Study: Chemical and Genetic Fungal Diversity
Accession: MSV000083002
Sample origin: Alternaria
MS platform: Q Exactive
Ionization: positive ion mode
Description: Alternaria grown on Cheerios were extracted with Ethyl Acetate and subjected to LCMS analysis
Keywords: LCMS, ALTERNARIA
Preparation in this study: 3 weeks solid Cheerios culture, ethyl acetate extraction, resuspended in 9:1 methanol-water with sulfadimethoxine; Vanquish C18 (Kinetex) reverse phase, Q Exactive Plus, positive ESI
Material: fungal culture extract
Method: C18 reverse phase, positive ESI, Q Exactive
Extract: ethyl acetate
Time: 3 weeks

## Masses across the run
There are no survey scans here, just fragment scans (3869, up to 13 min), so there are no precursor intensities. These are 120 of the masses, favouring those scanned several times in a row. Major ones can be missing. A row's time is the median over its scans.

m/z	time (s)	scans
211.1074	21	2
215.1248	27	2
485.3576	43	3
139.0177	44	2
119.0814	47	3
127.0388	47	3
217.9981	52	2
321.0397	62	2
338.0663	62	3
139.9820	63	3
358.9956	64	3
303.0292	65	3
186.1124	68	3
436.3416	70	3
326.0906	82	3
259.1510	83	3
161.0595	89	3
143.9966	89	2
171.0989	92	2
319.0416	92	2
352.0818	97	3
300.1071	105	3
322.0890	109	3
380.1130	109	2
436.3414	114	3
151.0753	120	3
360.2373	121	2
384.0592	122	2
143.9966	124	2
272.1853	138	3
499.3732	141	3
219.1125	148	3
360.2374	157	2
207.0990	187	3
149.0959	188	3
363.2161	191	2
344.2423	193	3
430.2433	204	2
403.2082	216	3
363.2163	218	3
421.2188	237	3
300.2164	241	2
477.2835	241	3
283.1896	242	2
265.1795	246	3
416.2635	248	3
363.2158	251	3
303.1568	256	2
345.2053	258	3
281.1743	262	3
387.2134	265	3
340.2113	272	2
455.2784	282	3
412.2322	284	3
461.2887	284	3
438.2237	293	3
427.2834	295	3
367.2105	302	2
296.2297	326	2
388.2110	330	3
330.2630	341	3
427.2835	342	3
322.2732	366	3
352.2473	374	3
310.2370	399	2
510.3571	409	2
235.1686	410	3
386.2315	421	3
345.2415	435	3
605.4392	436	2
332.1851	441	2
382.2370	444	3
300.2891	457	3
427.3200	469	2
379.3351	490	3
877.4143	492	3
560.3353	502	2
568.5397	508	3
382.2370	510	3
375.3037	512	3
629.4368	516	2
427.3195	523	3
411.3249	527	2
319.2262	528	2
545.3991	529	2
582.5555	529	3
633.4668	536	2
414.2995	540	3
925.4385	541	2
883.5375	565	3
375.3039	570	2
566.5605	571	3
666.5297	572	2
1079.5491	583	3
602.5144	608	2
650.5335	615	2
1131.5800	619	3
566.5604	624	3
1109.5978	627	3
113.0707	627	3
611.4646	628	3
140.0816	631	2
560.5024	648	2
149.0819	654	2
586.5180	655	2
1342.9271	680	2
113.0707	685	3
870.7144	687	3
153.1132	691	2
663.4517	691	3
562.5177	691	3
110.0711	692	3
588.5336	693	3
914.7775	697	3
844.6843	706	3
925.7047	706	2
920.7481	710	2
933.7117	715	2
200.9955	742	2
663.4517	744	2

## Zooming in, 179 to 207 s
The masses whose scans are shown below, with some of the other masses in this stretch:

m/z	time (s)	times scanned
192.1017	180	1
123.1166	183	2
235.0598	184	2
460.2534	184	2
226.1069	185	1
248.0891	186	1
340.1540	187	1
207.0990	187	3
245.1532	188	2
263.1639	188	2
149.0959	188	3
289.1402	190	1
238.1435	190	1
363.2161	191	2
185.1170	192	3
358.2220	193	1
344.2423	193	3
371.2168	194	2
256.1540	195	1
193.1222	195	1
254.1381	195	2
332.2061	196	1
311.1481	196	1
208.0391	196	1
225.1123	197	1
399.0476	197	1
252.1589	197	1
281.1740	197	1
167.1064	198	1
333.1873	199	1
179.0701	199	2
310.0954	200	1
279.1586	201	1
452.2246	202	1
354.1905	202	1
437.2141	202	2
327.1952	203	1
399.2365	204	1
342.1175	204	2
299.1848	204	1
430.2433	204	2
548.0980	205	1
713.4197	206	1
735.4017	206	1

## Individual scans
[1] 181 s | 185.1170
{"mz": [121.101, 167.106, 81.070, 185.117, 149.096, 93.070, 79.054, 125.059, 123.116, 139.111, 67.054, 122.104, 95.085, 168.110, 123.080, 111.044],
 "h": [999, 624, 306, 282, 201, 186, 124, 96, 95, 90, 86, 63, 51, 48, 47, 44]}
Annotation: The ion is C10H17O3+. Estimated probability 1.00.
Peaks:
  m/z 185.117 precursor
  m/z 167.106 C10H15O2+ (loss of H2O)
  m/z 149.096 C10H13O+ (loss of 2 H2O)
  m/z 139.111 C9H15O+ (loss of CH2O2)
  m/z 125.059 C7H9O2+ (loss of C3H8O)
  m/z 123.116 C9H15+ (loss of CH2O3)
  m/z 123.080 C8H11O+ (loss of C2H6O2)
  m/z 111.044 C6H7O2+ (loss of C4H10O)
  m/z 95.085 C7H11+ (loss of C3H6O3)
  m/z 93.070 C7H9+ (loss of C3H8O3)
  m/z 81.070 C6H9+
  m/z 79.054 C6H7+
  m/z 67.054 C5H7+

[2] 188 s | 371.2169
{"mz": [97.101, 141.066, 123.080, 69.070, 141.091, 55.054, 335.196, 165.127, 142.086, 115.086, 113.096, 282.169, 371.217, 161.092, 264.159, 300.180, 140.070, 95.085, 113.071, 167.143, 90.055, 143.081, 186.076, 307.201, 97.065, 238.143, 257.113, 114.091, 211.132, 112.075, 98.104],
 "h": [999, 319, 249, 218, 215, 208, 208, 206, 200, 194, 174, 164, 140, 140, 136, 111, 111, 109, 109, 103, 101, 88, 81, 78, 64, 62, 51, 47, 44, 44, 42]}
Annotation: Best ion formula, uncertain: C18H31N2O6+. Another ion of the same compound would help confirm this. Estimated probability 0.88.
Peaks:
  m/z 371.217 precursor
  m/z 335.196 C18H27N2O4+ (loss of 2 H2O)
  m/z 307.201 C17H27N2O3+ (loss of CH2O2 + H2O)
  m/z 300.180 C15H26NO5+ (loss of C3H5NO)
  m/z 282.169 C15H24NO4+ (loss of C3H7NO2)
  m/z 264.159 C15H22NO3+
  m/z 257.113 C11H17N2O5+
  m/z 238.143 C13H20NO3+
  m/z 211.132 C12H19O3+
  m/z 186.076 C8H12NO4+
  m/z 167.143 C11H19O+
  m/z 165.127 C11H17O+
  m/z 161.092 C6H13N2O3+
  m/z 143.081 C6H11N2O2+
  m/z 142.086 C7H12NO2+
  m/z 141.091 C8H13O2+
  m/z 141.066 C6H9N2O2+
  m/z 140.070 C7H10NO2+
  m/z 123.080 C8H11O+
  m/z 115.086 C5H11N2O+
  m/z 114.091 C6H12NO+
  m/z 113.096 C7H13O+
  m/z 113.071 C5H9N2O+
  m/z 112.075 C6H10NO+
  m/z 97.101 C7H13+
  m/z 97.065 C6H9O+
  m/z 95.085 C7H11+
  m/z 90.055 C3H8NO2+
  m/z 69.070 C5H9+
  m/z 55.054 C4H7+

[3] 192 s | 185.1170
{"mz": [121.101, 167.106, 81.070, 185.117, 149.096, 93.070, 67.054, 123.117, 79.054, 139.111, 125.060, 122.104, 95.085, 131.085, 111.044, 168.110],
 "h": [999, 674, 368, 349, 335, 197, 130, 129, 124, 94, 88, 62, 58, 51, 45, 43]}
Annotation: The ion is C10H17O3+. Estimated probability 1.00.
Peaks:
  m/z 185.117 precursor
  m/z 167.106 C10H15O2+ (loss of H2O)
  m/z 149.096 C10H13O+ (loss of 2 H2O)
  m/z 139.111 C9H15O+ (loss of CH2O2)
  m/z 131.085 C10H11+ (loss of 3 H2O)
  m/z 125.060 C7H9O2+ (loss of C3H8O)
  m/z 123.117 C9H15+ (loss of CH2O3)
  m/z 111.044 C6H7O2+ (loss of C4H10O)
  m/z 95.085 C7H11+ (loss of C3H6O3)
  m/z 93.070 C7H9+ (loss of C3H8O3)
  m/z 81.070 C6H9+
  m/z 79.054 C6H7+
  m/z 67.054 C5H7+

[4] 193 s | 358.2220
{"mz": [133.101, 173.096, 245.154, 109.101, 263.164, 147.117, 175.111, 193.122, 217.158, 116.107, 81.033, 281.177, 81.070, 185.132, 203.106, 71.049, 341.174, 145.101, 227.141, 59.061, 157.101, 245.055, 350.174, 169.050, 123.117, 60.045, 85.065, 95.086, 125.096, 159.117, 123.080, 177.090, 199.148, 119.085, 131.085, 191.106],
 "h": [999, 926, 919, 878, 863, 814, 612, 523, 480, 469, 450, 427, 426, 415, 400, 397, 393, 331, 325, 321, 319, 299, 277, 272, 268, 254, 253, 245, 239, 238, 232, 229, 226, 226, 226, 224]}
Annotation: Best ion formula, uncertain: C18H32NO6+. Estimated probability 0.57.
Peaks:
  m/z 263.164 C16H23O3+
  m/z 245.154 C16H21O2+
  m/z 217.158 C15H21O+
  m/z 199.148 C15H19+
  m/z 193.122 C12H17O2+
  m/z 191.106 C12H15O2+
  m/z 185.132 C14H17+
  m/z 177.090 C11H13O2+
  m/z 175.111 C12H15O+
  m/z 173.096 C12H13O+
  m/z 169.050 C8H9O4+
  m/z 159.117 C12H15+
  m/z 157.101 C12H13+
  m/z 147.117 C11H15+
  m/z 145.101 C11H13+
  m/z 133.101 C10H13+
  m/z 131.085 C10H11+
  m/z 125.096 C8H13O+
  m/z 123.117 C9H15+
  m/z 123.080 C8H11O+
  m/z 119.085 C9H11+
  m/z 109.101 C8H13+
  m/z 95.086 C7H11+
  m/z 85.065 C5H9O+
  m/z 81.070 C6H9+
  m/z 81.033 C5H5O+
  m/z 71.049 C4H7O+

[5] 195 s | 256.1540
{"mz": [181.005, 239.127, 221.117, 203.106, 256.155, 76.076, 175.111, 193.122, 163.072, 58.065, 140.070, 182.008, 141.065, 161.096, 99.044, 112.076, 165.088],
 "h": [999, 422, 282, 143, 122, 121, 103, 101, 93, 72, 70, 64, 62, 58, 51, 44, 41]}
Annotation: Best ion formula, uncertain: C13H22NO4+. Estimated probability 0.57.
Peaks:
  m/z 256.155 precursor
  m/z 239.127 C13H19O4+ (loss of NH3)
  m/z 221.117 C13H17O3+ (loss of H2O + NH3)
  m/z 203.106 C13H15O2+ (loss of 2 H2O + NH3)
  m/z 193.122 C12H17O2+ (loss of CH5NO2)
  m/z 175.111 C12H15O+
  m/z 161.096 C11H13O+
  m/z 140.070 C7H10NO2+
  m/z 112.076 C6H10NO+
  m/z 99.044 C5H7O2+
  m/z 76.076 C3H10NO+
  m/z 58.065 C3H8N+

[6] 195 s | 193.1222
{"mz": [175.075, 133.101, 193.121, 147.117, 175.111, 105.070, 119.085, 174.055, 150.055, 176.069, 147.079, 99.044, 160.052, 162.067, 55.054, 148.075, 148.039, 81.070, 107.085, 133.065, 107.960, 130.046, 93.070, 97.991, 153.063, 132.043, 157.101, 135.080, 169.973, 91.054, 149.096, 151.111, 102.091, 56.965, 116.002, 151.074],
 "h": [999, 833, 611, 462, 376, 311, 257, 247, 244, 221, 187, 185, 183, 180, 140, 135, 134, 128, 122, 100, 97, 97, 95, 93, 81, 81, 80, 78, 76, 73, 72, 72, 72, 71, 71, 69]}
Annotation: The ion is C12H17O2+. Estimated probability 1.00.
Peaks:
  m/z 193.121 precursor
  m/z 175.111 C12H15O+ (loss of H2O)
  m/z 157.101 C12H13+ (loss of 2 H2O)
  m/z 151.111 C10H15O+ (loss of C2H2O)
  m/z 151.074 C9H11O2+ (loss of C3H6)
  m/z 149.096 C10H13O+ (loss of C2H4O)
  m/z 147.117 C11H15+ (loss of CH2O2)
  m/z 147.079 C10H11O+ (loss of C2H6O)
  m/z 135.080 C9H11O+ (loss of C3H6O)
  m/z 133.101 C10H13+ (loss of C2H4O2)
  m/z 133.065 C9H9O+ (loss of C3H8O)
  m/z 119.085 C9H11+ (loss of C3H6O2)
  m/z 107.085 C8H11+ (loss of C4H6O2)
  m/z 105.070 C8H9+ (loss of C4H8O2)
  m/z 99.044 C5H7O2+ (loss of C7H10)
  m/z 93.070 C7H9+
  m/z 91.054 C7H7+
  m/z 81.070 C6H9+
  m/z 55.054 C4H7+

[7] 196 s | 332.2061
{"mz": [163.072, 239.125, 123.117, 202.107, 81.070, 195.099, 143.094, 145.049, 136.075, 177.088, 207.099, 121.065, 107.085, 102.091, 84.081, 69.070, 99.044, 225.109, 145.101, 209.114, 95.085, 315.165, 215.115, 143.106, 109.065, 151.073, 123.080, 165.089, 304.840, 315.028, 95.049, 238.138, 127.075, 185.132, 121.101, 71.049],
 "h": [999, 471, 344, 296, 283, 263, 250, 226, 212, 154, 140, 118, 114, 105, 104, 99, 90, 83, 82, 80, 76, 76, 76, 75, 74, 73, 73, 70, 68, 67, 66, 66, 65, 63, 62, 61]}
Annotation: Best ion formula, uncertain: C16H30NO6+. This scan alone may not settle the call. Estimated probability 0.83.
Peaks:
  m/z 202.107 C9H16NO4+
  m/z 185.132 C14H17+
  m/z 145.049 C6H9O4+
  m/z 143.106 C8H15O2+
  m/z 127.075 C7H11O2+
  m/z 123.117 C9H15+
  m/z 123.080 C8H11O+
  m/z 121.065 C8H9O+
  m/z 109.065 C7H9O+
  m/z 107.085 C8H11+
  m/z 99.044 C5H7O2+
  m/z 95.085 C7H11+
  m/z 95.049 C6H7O+
  m/z 81.070 C6H9+
  m/z 71.049 C4H7O+
  m/z 69.070 C5H9+

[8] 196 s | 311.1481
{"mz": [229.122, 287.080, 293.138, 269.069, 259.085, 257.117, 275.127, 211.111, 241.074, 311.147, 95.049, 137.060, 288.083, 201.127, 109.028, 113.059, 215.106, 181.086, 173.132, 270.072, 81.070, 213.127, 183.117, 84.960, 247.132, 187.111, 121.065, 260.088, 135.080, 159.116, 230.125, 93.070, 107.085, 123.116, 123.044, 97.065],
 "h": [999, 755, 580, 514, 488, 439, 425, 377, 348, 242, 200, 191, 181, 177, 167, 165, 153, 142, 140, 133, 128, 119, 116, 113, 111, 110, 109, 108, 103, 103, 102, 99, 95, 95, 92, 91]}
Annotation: Likely formula C16H22O6 ([M+H]+, ion C16H23O6+). Estimated probability 0.72.
Peaks:
  m/z 311.147 precursor
  m/z 293.138 C16H21O5+ (loss of H2O)
  m/z 275.127 C16H19O4+ (loss of 2 H2O)
  m/z 257.117 C16H17O3+ (loss of 3 H2O)
  m/z 247.132 C15H19O3+ (loss of CH2O2 + H2O)
  m/z 229.122 C15H17O2+
  m/z 215.106 C14H15O2+
  m/z 213.127 C15H17O+
  m/z 211.111 C15H15O+
  m/z 201.127 C14H17O+
  m/z 187.111 C13H15O+
  m/z 183.117 C14H15+
  m/z 181.086 C10H13O3+
  m/z 173.132 C13H17+
  m/z 159.116 C12H15+
  m/z 137.060 C8H9O2+
  m/z 135.080 C9H11O+
  m/z 123.116 C9H15+
  m/z 123.044 C7H7O2+
  m/z 121.065 C8H9O+
  m/z 113.059 C6H9O2+
  m/z 109.028 C6H5O2+
  m/z 107.085 C8H11+
  m/z 97.065 C6H9O+
  m/z 95.049 C6H7O+
  m/z 93.070 C7H9+
  m/z 81.070 C6H9+

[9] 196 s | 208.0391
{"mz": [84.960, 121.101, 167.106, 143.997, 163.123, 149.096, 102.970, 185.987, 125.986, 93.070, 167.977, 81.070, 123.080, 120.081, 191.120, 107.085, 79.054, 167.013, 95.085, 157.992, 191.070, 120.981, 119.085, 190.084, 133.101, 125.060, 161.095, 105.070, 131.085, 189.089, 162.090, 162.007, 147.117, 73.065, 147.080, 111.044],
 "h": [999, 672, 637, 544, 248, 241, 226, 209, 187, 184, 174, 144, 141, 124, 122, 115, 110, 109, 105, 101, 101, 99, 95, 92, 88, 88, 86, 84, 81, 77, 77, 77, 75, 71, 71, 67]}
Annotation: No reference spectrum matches. No formula scored well. Fragments with one fitting formula: 73.065 C4H9O+.

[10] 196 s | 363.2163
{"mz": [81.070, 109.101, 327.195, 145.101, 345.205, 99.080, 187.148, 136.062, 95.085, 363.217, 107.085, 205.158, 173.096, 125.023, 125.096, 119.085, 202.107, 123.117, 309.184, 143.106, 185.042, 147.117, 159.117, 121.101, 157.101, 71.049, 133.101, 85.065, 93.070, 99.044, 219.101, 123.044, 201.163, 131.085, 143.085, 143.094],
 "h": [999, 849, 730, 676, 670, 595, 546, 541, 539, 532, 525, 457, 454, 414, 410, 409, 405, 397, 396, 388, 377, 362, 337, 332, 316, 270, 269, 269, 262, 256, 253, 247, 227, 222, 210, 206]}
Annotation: The ion is C21H31O5+. Estimated probability 1.00.
Peaks:
  m/z 363.217 precursor
  m/z 345.205 C21H29O4+ (loss of H2O)
  m/z 327.195 C21H27O3+ (loss of 2 H2O)
  m/z 309.184 C21H25O2+ (loss of 3 H2O)
  m/z 219.101 C13H15O3+
  m/z 205.158 C14H21O+
  m/z 201.163 C15H21+
  m/z 187.148 C14H19+
  m/z 173.096 C12H13O+
  m/z 159.117 C12H15+
  m/z 157.101 C12H13+
  m/z 147.117 C11H15+
  m/z 145.101 C11H13+
  m/z 143.106 C8H15O2+
  m/z 143.085 C11H11+
  m/z 133.101 C10H13+
  m/z 131.085 C10H11+
  m/z 125.096 C8H13O+
  m/z 125.023 C6H5O3+
  m/z 123.117 C9H15+
  m/z 123.044 C7H7O2+
  m/z 119.085 C9H11+
  m/z 109.101 C8H13+
  m/z 107.085 C8H11+
  m/z 99.080 C6H11O+
  m/z 99.044 C5H7O2+
  m/z 95.085 C7H11+
  m/z 93.070 C7H9+
  m/z 85.065 C5H9O+
  m/z 81.070 C6H9+
  m/z 71.049 C4H7O+

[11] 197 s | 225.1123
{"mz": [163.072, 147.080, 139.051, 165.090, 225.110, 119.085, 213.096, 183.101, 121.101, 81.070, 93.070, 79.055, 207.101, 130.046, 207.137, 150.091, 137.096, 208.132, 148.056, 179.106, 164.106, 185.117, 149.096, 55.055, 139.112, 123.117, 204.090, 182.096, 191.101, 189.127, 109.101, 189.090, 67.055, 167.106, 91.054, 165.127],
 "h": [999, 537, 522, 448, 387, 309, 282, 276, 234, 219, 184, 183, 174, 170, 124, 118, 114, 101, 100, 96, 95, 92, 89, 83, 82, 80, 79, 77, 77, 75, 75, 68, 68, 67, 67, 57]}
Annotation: The ion is C12H17O4+. This scan alone may not settle the call. Estimated probability 0.97.
Peaks:
  m/z 225.110 precursor
  m/z 207.101 C12H15O3+ (loss of H2O)
  m/z 189.090 C12H13O2+ (loss of 2 H2O)
  m/z 183.101 C10H15O3+ (loss of C2H2O)
  m/z 179.106 C11H15O2+ (loss of CH2O2)
  m/z 167.106 C10H15O2+ (loss of C2H2O2)
  m/z 165.090 C10H13O2+ (loss of C2H4O2)
  m/z 149.096 C10H13O+ (loss of C2H4O3)
  m/z 147.080 C10H11O+ (loss of C2H6O3)
  m/z 139.112 C9H15O+ (loss of C3H2O3)
  m/z 137.096 C9H13O+ (loss of C3H4O3)
  m/z 123.117 C9H15+
  m/z 119.085 C9H11+
  m/z 109.101 C8H13+
  m/z 93.070 C7H9+
  m/z 91.054 C7H7+
  m/z 81.070 C6H9+
  m/z 79.055 C6H7+
  m/z 67.055 C5H7+

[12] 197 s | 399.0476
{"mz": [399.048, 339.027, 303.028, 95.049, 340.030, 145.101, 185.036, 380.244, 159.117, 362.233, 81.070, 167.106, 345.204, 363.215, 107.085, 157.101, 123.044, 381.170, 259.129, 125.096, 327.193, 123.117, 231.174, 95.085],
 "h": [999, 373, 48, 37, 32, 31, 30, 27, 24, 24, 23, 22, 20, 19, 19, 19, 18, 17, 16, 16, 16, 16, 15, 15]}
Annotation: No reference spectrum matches. No formula scored well. Losses from the precursor: C2H4O2 to 339.027. Fragments with one fitting formula: 167.106 C10H15O2+, 159.117 C12H15+, 145.101 C11H13+, 107.085 C8H11+, 95.049 C6H7O+, 81.070 C6H9+.

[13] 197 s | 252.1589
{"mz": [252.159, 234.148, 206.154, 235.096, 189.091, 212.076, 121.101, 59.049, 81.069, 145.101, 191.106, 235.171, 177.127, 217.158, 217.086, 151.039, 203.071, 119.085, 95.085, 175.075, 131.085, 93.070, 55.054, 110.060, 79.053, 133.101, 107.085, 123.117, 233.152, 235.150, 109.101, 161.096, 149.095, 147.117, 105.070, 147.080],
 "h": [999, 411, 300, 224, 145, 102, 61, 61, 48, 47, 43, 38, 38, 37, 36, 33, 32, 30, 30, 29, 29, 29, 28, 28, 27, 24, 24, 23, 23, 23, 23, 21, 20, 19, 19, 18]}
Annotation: Likely formula C14H21NO3 ([M+H]+, ion C14H22NO3+). Estimated probability 0.84.
Chance of each structure for C14H21NO3 [M+H]+:
  O=C1C(O)C2CCC34CCCCC3C2N1CC4O: 0.05
  CC(O)C1N=C2C(OC1=O)C1CCC2(C)C1(C)C: 0.04
  CCN1C(=O)C2C3CC4C(OC1(C(C)C)C42)C3O: 0.04
  something else: 0.87
Peaks:
  m/z 252.159 precursor
  m/z 234.148 C14H20NO2+ (loss of H2O)
  m/z 206.154 C13H20NO+ (loss of CH2O2)
  m/z 191.106 C12H15O2+ (loss of C2H7NO)
  m/z 189.091 C12H13O2+
  m/z 177.127 C12H17O+ (loss of C2H5NO2)
  m/z 175.075 C11H11O2+
  m/z 161.096 C11H13O+ (loss of C3H9NO2)
  m/z 151.039 C8H7O3+
  m/z 149.095 C10H13O+
  m/z 147.117 C11H15+
  m/z 147.080 C10H11O+
  m/z 145.101 C11H13+
  m/z 133.101 C10H13+
  m/z 131.085 C10H11+
  m/z 123.117 C9H15+
  m/z 119.085 C9H11+
  m/z 110.060 C6H8NO+
  m/z 109.101 C8H13+
  m/z 107.085 C8H11+
  m/z 105.070 C8H9+
  m/z 95.085 C7H11+
  m/z 93.070 C7H9+
  m/z 81.069 C6H9+
  m/z 79.053 C6H7+
  m/z 59.049 C3H7O+
  m/z 55.054 C4H7+

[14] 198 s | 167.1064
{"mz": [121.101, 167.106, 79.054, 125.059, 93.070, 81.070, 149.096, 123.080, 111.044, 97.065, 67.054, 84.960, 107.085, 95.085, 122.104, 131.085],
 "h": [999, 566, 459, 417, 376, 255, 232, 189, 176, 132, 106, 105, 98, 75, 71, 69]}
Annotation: The ion is C10H15O2+. Estimated probability 1.00.
Peaks:
  m/z 167.106 precursor
  m/z 149.096 C10H13O+ (loss of H2O)
  m/z 131.085 C10H11+ (loss of 2 H2O)
  m/z 125.059 C7H9O2+ (loss of C3H6)
  m/z 123.080 C8H11O+ (loss of C2H4O)
  m/z 111.044 C6H7O2+ (loss of C4H8)
  m/z 107.085 C8H11+ (loss of C2H4O2)
  m/z 97.065 C6H9O+ (loss of C4H6O)
  m/z 95.085 C7H11+ (loss of C3H4O2)
  m/z 93.070 C7H9+ (loss of C3H6O2)
  m/z 81.070 C6H9+ (loss of C4H6O2)
  m/z 79.054 C6H7+ (loss of C4H8O2)
  m/z 67.054 C5H7+

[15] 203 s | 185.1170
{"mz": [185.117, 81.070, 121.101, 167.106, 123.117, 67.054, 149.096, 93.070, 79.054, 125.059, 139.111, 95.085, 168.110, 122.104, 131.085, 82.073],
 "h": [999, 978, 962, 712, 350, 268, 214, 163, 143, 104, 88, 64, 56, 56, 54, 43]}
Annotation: Likely formula C10H16O3 ([M+H]+, ion C10H17O3+). Estimated probability 0.94.
Peaks:
  m/z 185.117 precursor
  m/z 167.106 C10H15O2+ (loss of H2O)
  m/z 149.096 C10H13O+ (loss of 2 H2O)
  m/z 139.111 C9H15O+ (loss of CH2O2)
  m/z 131.085 C10H11+ (loss of 3 H2O)
  m/z 125.059 C7H9O2+ (loss of C3H8O)
  m/z 123.117 C9H15+ (loss of CH2O3)
  m/z 95.085 C7H11+ (loss of C3H6O3)
  m/z 93.070 C7H9+ (loss of C3H8O3)
  m/z 81.070 C6H9+
  m/z 79.054 C6H7+
  m/z 67.054 C5H7+

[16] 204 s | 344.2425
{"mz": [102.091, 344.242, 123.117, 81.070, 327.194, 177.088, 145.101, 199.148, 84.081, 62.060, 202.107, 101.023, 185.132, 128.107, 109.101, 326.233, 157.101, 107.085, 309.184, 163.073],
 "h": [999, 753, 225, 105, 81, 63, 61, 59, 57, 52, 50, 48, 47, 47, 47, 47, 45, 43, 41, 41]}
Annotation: Likely formula C18H33NO5 ([M+H]+, ion C18H34NO5+). This scan alone may not settle the call. Estimated probability 0.92.
Chance of each structure for C18H33NO5 [M+H]+:
  CC(C)OC(=O)CCC(=O)OCCN1C(C)(C)CC(O)CC1(C)C (in silico): 0.07
  COC(C)C(=O)CCC(=O)OCCN1C(C)(C)CC(O)CC1(C)C: 0.05
  CCCOC(=O)CCC(=O)OCCN1C(C)(C)CC(O)CC1(C)C (in silico): 0.04
  something else: 0.84
Peaks:
  m/z 344.242 precursor
  m/z 202.107 C9H16NO4+
  m/z 199.148 C15H19+
  m/z 185.132 C14H17+
  m/z 157.101 C12H13+
  m/z 145.101 C11H13+
  m/z 128.107 C7H14NO+
  m/z 123.117 C9H15+
  m/z 109.101 C8H13+
  m/z 107.085 C8H11+
  m/z 102.091 C5H12NO+
  m/z 101.023 C4H5O3+
  m/z 84.081 C5H10N+
  m/z 81.070 C6H9+
  m/z 62.060 C2H8NO+

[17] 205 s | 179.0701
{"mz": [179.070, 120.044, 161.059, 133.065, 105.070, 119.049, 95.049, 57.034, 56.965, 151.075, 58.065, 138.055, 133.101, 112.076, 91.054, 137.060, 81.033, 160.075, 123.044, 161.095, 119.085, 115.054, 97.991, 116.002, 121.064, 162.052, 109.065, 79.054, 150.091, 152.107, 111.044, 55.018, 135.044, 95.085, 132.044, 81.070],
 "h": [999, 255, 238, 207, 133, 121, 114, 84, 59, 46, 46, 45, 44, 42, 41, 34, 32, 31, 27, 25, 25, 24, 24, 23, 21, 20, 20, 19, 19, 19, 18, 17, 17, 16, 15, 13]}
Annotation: Likely formula C10H10O3 ([M+H]+, ion C10H11O3+). Estimated probability 0.87.
Peaks:
  m/z 179.070 precursor
  m/z 161.059 C10H9O2+ (loss of H2O)
  m/z 151.075 C9H11O2+ (loss of CO)
  m/z 137.060 C8H9O2+ (loss of C2H2O)
  m/z 135.044 C8H7O2+ (loss of C2H4O)
  m/z 133.065 C9H9O+ (loss of CH2O2)
  m/z 123.044 C7H7O2+ (loss of C3H4O)
  m/z 121.064 C8H9O+ (loss of C2H2O2)
  m/z 119.049 C8H7O+ (loss of C2H4O2)
  m/z 115.054 C9H7+ (loss of CH2O2 + H2O)
  m/z 111.044 C6H7O2+ (loss of C4H4O)
  m/z 109.065 C7H9O+ (loss of C3H2O2)
  m/z 105.070 C8H9+ (loss of C2H2O3)
  m/z 95.085 C7H11+ (loss of C3O3)
  m/z 95.049 C6H7O+ (loss of C4H4O2)
  m/z 91.054 C7H7+ (loss of C3H4O3)
  m/z 81.070 C6H9+ (loss of C4H2O3)
  m/z 81.033 C5H5O+ (loss of C5H6O2)
  m/z 79.054 C6H7+
  m/z 57.034 C3H5O+
  m/z 55.018 C3H3O+

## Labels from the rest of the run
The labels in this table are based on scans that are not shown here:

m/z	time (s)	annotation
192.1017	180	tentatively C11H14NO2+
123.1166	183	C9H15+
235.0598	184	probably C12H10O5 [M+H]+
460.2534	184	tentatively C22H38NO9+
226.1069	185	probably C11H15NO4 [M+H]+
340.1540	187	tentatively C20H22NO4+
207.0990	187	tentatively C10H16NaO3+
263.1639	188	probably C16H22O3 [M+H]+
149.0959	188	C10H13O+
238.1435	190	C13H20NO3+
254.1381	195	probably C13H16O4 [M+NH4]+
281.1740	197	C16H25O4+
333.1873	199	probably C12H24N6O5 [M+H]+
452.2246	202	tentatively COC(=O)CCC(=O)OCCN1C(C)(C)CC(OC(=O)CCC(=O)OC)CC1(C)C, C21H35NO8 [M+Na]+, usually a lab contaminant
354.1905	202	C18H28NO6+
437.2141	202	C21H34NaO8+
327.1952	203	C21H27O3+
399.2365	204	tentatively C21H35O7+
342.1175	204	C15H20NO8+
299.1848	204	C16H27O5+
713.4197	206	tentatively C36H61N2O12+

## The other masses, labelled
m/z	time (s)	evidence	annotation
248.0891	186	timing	probably [M+Na]+ of the molecule that gives 226.1069 (C11H15NO4)
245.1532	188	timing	probably [M+H-H2O]+ of the molecule that gives 263.1639 (C16H22O3)
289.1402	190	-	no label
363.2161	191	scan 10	C21H31O5+
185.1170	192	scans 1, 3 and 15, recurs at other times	probably C10H16O3 [M+H]+ (perhaps background, or a peak's tail)
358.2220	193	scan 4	tentatively C18H32NO6+
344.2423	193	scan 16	probably C18H33NO5 [M+H]+
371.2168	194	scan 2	tentatively C18H31N2O6+
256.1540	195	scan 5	tentatively C13H22NO4+
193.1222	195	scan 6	C12H17O2+
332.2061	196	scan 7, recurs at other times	tentatively C16H30NO6+ (perhaps background, or a peak's tail)
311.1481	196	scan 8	probably C16H22O6 [M+H]+
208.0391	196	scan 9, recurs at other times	no label (perhaps background, or a peak's tail)
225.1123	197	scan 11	probably C12H17O4+
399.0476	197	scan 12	no label
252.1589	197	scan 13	probably C14H21NO3 [M+H]+
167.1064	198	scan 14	C10H15O2+
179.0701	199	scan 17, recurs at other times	probably C10H10O3 [M+H]+ (perhaps background, or a peak's tail)
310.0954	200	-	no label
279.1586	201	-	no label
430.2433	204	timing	probably [M+H]+ of the molecule that gives 452.2246 (C21H35NO8), usually a lab contaminant
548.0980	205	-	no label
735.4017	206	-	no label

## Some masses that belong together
- At 185 s, 2 masses probably come from one molecule, C11H15NO4: 226.1069 [M+H]+ and 248.0891 [M+Na]+.
- At 188 s, 2 masses probably come from one molecule, C16H22O3: 263.1639 [M+H]+ and 245.1532 [M+H-H2O]+.
- At 202 s, 2 masses probably come from one molecule, tentatively COC(=O)CCC(=O)OCCN1C(C)(C)CC(OC(=O)CCC(=O)OC)CC1(C)C (C21H35NO8), usually a lab contaminant: 452.2246 [M+Na]+ and 430.2433 [M+H]+.